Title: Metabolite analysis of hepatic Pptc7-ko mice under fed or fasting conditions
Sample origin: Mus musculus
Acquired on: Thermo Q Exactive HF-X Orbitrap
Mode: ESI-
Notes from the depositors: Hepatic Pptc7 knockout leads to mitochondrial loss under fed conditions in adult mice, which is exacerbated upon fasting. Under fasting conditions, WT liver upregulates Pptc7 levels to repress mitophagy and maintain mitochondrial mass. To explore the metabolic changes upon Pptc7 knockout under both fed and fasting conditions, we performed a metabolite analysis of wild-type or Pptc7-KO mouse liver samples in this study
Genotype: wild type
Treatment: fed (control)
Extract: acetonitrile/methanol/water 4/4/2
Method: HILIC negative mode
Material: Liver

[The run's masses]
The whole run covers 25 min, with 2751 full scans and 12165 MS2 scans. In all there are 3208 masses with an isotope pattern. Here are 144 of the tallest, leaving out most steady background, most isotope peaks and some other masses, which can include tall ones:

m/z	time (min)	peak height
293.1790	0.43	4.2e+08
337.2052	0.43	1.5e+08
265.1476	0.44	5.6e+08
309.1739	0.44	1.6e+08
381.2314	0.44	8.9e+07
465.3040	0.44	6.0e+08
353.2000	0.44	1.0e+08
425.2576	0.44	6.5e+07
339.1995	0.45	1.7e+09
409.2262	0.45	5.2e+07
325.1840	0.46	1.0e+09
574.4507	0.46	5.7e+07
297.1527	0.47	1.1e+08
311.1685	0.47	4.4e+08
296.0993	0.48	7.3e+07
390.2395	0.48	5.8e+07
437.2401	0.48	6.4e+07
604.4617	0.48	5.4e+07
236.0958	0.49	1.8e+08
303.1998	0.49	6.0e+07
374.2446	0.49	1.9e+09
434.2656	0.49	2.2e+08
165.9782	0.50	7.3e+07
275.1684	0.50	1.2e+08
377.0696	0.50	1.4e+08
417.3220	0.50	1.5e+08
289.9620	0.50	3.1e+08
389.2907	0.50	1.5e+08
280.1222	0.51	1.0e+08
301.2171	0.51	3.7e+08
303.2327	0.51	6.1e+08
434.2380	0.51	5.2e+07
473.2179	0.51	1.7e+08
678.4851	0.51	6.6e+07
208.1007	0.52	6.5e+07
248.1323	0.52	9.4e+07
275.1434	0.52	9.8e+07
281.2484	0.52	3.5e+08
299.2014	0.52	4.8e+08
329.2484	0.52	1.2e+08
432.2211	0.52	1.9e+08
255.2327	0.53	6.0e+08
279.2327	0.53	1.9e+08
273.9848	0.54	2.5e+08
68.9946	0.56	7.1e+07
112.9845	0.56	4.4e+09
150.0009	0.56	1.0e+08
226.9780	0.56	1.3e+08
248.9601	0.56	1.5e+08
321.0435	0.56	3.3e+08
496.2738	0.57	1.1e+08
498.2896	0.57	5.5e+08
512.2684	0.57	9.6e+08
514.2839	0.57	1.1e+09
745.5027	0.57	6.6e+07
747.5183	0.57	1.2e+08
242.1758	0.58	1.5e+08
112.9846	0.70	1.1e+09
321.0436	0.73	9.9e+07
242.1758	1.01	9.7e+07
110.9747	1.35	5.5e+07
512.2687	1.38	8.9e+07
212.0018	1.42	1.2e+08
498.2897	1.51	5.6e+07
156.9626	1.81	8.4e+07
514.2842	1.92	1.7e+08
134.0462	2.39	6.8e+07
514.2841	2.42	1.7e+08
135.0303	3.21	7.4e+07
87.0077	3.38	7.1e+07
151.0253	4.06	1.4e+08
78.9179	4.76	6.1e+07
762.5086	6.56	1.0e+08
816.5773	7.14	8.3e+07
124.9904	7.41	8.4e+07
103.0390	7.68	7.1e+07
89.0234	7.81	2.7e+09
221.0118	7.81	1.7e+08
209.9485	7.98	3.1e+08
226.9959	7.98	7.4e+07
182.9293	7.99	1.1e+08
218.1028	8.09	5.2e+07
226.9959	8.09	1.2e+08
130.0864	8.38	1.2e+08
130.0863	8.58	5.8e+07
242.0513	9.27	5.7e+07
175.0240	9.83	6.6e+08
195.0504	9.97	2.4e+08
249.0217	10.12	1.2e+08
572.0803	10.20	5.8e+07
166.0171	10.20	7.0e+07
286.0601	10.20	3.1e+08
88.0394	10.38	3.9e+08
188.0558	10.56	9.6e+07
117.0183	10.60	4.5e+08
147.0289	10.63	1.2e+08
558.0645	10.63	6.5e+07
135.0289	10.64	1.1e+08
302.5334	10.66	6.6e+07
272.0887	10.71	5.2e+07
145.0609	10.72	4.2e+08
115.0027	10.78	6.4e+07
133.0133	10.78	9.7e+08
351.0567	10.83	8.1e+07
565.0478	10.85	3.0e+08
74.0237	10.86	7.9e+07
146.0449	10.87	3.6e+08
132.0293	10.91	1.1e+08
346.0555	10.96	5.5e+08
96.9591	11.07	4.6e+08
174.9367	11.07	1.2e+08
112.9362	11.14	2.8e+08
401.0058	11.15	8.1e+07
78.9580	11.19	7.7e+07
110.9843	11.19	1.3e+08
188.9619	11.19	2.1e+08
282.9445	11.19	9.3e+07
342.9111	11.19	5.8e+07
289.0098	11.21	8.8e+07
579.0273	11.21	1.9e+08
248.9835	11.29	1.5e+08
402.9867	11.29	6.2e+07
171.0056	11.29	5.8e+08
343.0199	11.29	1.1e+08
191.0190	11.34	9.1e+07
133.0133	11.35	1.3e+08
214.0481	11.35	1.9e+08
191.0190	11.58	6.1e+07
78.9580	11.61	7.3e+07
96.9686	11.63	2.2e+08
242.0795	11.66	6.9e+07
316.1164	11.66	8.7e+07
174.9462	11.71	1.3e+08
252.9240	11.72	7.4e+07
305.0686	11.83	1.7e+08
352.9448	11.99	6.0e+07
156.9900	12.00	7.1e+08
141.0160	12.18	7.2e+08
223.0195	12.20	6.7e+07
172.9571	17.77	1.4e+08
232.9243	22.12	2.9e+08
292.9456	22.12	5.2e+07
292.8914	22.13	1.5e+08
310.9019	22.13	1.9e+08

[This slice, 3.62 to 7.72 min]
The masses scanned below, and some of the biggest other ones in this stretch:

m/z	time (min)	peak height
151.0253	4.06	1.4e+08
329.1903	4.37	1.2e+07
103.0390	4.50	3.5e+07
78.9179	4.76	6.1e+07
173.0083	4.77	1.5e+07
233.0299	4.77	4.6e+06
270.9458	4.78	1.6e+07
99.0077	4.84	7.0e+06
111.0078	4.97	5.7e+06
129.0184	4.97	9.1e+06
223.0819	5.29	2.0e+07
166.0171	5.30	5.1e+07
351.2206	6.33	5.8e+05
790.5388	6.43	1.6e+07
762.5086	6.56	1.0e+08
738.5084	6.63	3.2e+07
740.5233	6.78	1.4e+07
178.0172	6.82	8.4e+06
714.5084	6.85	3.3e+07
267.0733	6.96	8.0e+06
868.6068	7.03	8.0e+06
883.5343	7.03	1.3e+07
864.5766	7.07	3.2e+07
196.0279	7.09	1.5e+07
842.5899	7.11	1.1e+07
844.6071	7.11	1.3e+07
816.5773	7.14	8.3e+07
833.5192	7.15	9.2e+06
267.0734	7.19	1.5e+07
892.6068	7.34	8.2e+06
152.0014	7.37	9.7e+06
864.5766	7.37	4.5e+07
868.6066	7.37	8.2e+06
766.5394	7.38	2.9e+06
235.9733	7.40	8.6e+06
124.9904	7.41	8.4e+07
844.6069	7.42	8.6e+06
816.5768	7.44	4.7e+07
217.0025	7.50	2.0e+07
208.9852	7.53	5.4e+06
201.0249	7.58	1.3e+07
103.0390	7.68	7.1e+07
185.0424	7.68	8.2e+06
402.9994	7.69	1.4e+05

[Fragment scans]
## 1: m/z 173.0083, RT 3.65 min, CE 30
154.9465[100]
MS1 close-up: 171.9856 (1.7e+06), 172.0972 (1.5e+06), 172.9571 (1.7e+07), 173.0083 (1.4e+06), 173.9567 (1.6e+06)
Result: Ion formula probably C5H2N4NaO2-. This ion alone may not settle the call. Some main peaks are unassigned, so the spectrum may be mixed. The spectrum may be mixed.

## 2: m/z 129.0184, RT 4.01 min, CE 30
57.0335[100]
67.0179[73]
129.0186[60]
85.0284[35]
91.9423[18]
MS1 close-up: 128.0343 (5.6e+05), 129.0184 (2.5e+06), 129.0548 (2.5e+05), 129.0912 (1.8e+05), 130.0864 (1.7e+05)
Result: Composition C5H5O4-; not identified further.
Peak assignments: 57.0335 = C3H5O- (loss of C2O3) | 67.0179 = C4H3O- (loss of CH2O3) | 85.0284 = C4H5O2- (loss of CO2) | 129.0186 = C5H5O4- precursor

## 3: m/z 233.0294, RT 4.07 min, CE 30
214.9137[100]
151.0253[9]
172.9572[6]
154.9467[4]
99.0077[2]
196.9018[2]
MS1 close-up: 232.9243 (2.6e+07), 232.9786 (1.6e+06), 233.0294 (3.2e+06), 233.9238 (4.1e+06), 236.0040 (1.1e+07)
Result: Likely inorganic or metal-containing ion. The spectrum may be mixed.

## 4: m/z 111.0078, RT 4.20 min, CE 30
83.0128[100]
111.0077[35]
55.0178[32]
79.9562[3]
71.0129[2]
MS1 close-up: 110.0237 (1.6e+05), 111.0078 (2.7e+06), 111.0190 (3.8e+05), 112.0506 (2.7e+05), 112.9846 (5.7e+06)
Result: Precursor loses CO to 83.0128.

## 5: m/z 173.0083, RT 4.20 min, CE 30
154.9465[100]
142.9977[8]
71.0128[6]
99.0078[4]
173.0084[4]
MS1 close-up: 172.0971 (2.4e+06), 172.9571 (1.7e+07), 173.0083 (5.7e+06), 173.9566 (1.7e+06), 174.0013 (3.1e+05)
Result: Composition C6H5O6-; not identified further. This scan alone may not settle the call. Some main peaks are unassigned, so the spectrum may be mixed. The spectrum may be mixed.

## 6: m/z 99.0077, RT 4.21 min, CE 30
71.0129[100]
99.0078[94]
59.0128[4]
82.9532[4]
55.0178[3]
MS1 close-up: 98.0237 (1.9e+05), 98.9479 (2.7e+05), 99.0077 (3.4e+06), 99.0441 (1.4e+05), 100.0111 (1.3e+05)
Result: Precursor loses CO to 71.0129.

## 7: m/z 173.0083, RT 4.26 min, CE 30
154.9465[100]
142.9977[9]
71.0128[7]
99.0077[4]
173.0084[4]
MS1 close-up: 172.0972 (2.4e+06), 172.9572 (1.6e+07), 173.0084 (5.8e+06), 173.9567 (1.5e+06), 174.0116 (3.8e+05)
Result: Composition C6H5O6-; not identified further. This scan alone may not settle the call. Some main peaks are unassigned, so the spectrum may be mixed. The spectrum may be mixed.

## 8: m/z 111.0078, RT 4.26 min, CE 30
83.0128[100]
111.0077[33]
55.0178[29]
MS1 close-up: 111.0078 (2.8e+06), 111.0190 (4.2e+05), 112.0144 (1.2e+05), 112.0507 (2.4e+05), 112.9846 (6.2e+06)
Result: Precursor loses CO to 83.0128.

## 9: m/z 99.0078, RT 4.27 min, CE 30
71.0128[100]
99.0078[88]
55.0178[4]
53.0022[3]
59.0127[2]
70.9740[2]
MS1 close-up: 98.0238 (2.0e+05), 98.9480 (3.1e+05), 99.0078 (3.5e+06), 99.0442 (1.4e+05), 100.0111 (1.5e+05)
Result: Precursor loses CO to 71.0128.

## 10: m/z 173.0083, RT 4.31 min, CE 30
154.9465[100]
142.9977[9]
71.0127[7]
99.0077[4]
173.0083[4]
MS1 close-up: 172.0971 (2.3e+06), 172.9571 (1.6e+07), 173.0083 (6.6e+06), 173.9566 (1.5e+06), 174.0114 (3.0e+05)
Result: Composition C6H5O6-; not identified further. This scan alone may not settle the call. Some main peaks are unassigned, so the spectrum may be mixed. The spectrum may be mixed.

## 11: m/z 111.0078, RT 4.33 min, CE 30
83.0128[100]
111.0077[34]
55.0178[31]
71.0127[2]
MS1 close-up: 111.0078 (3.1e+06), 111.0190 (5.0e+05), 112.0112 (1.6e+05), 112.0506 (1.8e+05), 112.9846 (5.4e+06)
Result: Precursor loses CO to 83.0128.

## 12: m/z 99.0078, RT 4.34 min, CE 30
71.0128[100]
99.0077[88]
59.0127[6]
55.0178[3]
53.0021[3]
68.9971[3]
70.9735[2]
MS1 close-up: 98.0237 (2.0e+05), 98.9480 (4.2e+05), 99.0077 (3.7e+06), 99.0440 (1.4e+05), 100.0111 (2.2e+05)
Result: Precursor loses CO to 71.0128.

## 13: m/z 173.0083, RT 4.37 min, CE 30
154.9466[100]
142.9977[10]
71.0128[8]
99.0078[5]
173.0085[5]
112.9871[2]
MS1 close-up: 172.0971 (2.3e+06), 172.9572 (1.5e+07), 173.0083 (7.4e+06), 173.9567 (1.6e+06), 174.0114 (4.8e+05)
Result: Composition C6H5O6-; not identified further. This scan alone may not settle the call. Some main peaks are unassigned, so the spectrum may be mixed. The spectrum may be mixed.

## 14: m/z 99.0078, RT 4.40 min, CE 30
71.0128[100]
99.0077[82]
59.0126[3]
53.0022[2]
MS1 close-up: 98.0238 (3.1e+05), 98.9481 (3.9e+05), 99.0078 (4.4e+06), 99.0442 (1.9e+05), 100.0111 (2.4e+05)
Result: Precursor loses CO to 71.0128.

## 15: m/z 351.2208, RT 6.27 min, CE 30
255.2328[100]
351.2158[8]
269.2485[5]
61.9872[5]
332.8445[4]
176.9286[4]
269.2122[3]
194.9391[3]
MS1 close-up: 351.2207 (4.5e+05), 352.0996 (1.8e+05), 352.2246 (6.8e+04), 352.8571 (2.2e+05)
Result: Tentative formulas, best first: C17H35O5S- 0.37.

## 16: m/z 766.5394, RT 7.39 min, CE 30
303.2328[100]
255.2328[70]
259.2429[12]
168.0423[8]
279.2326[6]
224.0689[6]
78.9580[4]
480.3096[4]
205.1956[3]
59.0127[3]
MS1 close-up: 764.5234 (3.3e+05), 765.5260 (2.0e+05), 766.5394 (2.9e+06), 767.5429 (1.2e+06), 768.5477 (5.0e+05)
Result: Likely formula C43H78NO8P ([M-H]-, ion C43H77NO8P-).
Chance of each structure for C43H78NO8P [M-H]-: CCCCCC=CCC=CCC=CCC=CCCCC(=O)OC(COC(=O)CCCCCCCCCCCCCCC)COP(=O)(O)OCCN(C)C (0.17) | CCC=CCC=CCC=CCC=CCCCCCCC(=O)OCC(COP(=O)(O)OCCN(C)C)OC(=O)CCCCCCCCCCCCCCC (0.06) | not listed (0.77)
Peak assignments: 78.9580 = O3P- | 168.0423 = C4H11NO4P- | 224.0689 = C7H15NO5P- | 255.2328 = C16H31O2- | 259.2429 = C19H31- | 279.2326 = C18H31O2- | 303.2328 = C20H31O2-

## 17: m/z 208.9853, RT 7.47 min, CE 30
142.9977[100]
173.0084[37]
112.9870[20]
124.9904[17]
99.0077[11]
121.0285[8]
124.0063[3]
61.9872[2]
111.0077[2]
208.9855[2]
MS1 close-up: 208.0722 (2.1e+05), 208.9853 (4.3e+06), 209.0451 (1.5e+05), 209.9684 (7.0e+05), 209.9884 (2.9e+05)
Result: Likely Dehydroascorbic acid, O=C1OC(C(O)CO)C(=O)C1=O (C6H6O6, [M+Cl]-).
Chance of each structure for C6H6O6 [M+Cl]-: Dehydroascorbic acid, O=C1OC(C(O)CO)C(=O)C1=O (0.80) | not listed (0.20)
Peak assignments: 99.0077 = C4H3O3- | 112.9870 = C4HO4- (loss of C2H5ClO2) | 142.9977 = C5H3O5- (loss of CH3ClO) | 173.0084 = C6H5O6- (loss of HCl) | 208.9855 = C6H6ClO6- precursor

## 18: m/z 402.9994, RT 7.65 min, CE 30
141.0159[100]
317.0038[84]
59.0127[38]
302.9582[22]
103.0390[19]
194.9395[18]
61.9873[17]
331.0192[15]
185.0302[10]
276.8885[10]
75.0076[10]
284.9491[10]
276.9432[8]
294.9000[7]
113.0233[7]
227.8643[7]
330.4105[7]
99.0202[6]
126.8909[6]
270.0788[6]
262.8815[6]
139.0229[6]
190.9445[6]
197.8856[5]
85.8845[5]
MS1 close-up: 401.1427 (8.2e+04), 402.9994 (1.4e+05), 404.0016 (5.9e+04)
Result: Unknown.

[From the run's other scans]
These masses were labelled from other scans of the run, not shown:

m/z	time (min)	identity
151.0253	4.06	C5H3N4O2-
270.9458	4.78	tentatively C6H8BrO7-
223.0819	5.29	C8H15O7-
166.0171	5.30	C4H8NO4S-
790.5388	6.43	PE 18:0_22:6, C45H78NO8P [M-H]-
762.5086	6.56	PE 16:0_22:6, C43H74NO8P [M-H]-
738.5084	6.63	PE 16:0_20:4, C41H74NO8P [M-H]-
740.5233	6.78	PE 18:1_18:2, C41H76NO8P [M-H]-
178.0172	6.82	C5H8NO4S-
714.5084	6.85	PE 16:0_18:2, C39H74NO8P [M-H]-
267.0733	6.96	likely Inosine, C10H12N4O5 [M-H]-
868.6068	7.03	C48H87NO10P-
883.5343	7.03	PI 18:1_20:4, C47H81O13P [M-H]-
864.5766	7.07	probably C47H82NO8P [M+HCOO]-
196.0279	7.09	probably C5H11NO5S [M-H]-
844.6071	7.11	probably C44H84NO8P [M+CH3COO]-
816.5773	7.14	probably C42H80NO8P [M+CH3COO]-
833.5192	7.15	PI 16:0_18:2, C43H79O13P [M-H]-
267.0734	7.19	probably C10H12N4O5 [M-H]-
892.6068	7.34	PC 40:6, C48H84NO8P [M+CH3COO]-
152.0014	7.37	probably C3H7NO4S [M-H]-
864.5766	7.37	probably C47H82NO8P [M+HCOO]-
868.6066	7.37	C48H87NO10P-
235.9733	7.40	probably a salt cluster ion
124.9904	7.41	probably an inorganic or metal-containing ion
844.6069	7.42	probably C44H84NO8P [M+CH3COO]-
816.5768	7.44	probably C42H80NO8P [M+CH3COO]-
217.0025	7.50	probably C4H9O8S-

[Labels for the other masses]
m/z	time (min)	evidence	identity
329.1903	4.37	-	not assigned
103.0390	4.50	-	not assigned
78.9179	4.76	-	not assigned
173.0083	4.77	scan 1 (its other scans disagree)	tentatively C5H2N4NaO2- (the spectrum may be mixed)
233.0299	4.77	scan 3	probably an inorganic or metal-containing ion
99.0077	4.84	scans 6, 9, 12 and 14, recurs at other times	not assigned (perhaps background, or a peak's tail)
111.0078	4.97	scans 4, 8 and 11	not assigned
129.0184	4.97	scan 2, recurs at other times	C5H5O4- (perhaps background, or a peak's tail)
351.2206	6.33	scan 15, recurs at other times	not assigned (perhaps background, or a peak's tail)
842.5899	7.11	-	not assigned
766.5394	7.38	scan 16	probably C43H78NO8P [M-H]-
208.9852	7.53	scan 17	likely Dehydroascorbic acid, C6H6O6 [M+Cl]-
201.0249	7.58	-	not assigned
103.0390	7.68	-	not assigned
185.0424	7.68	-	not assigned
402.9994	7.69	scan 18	not assigned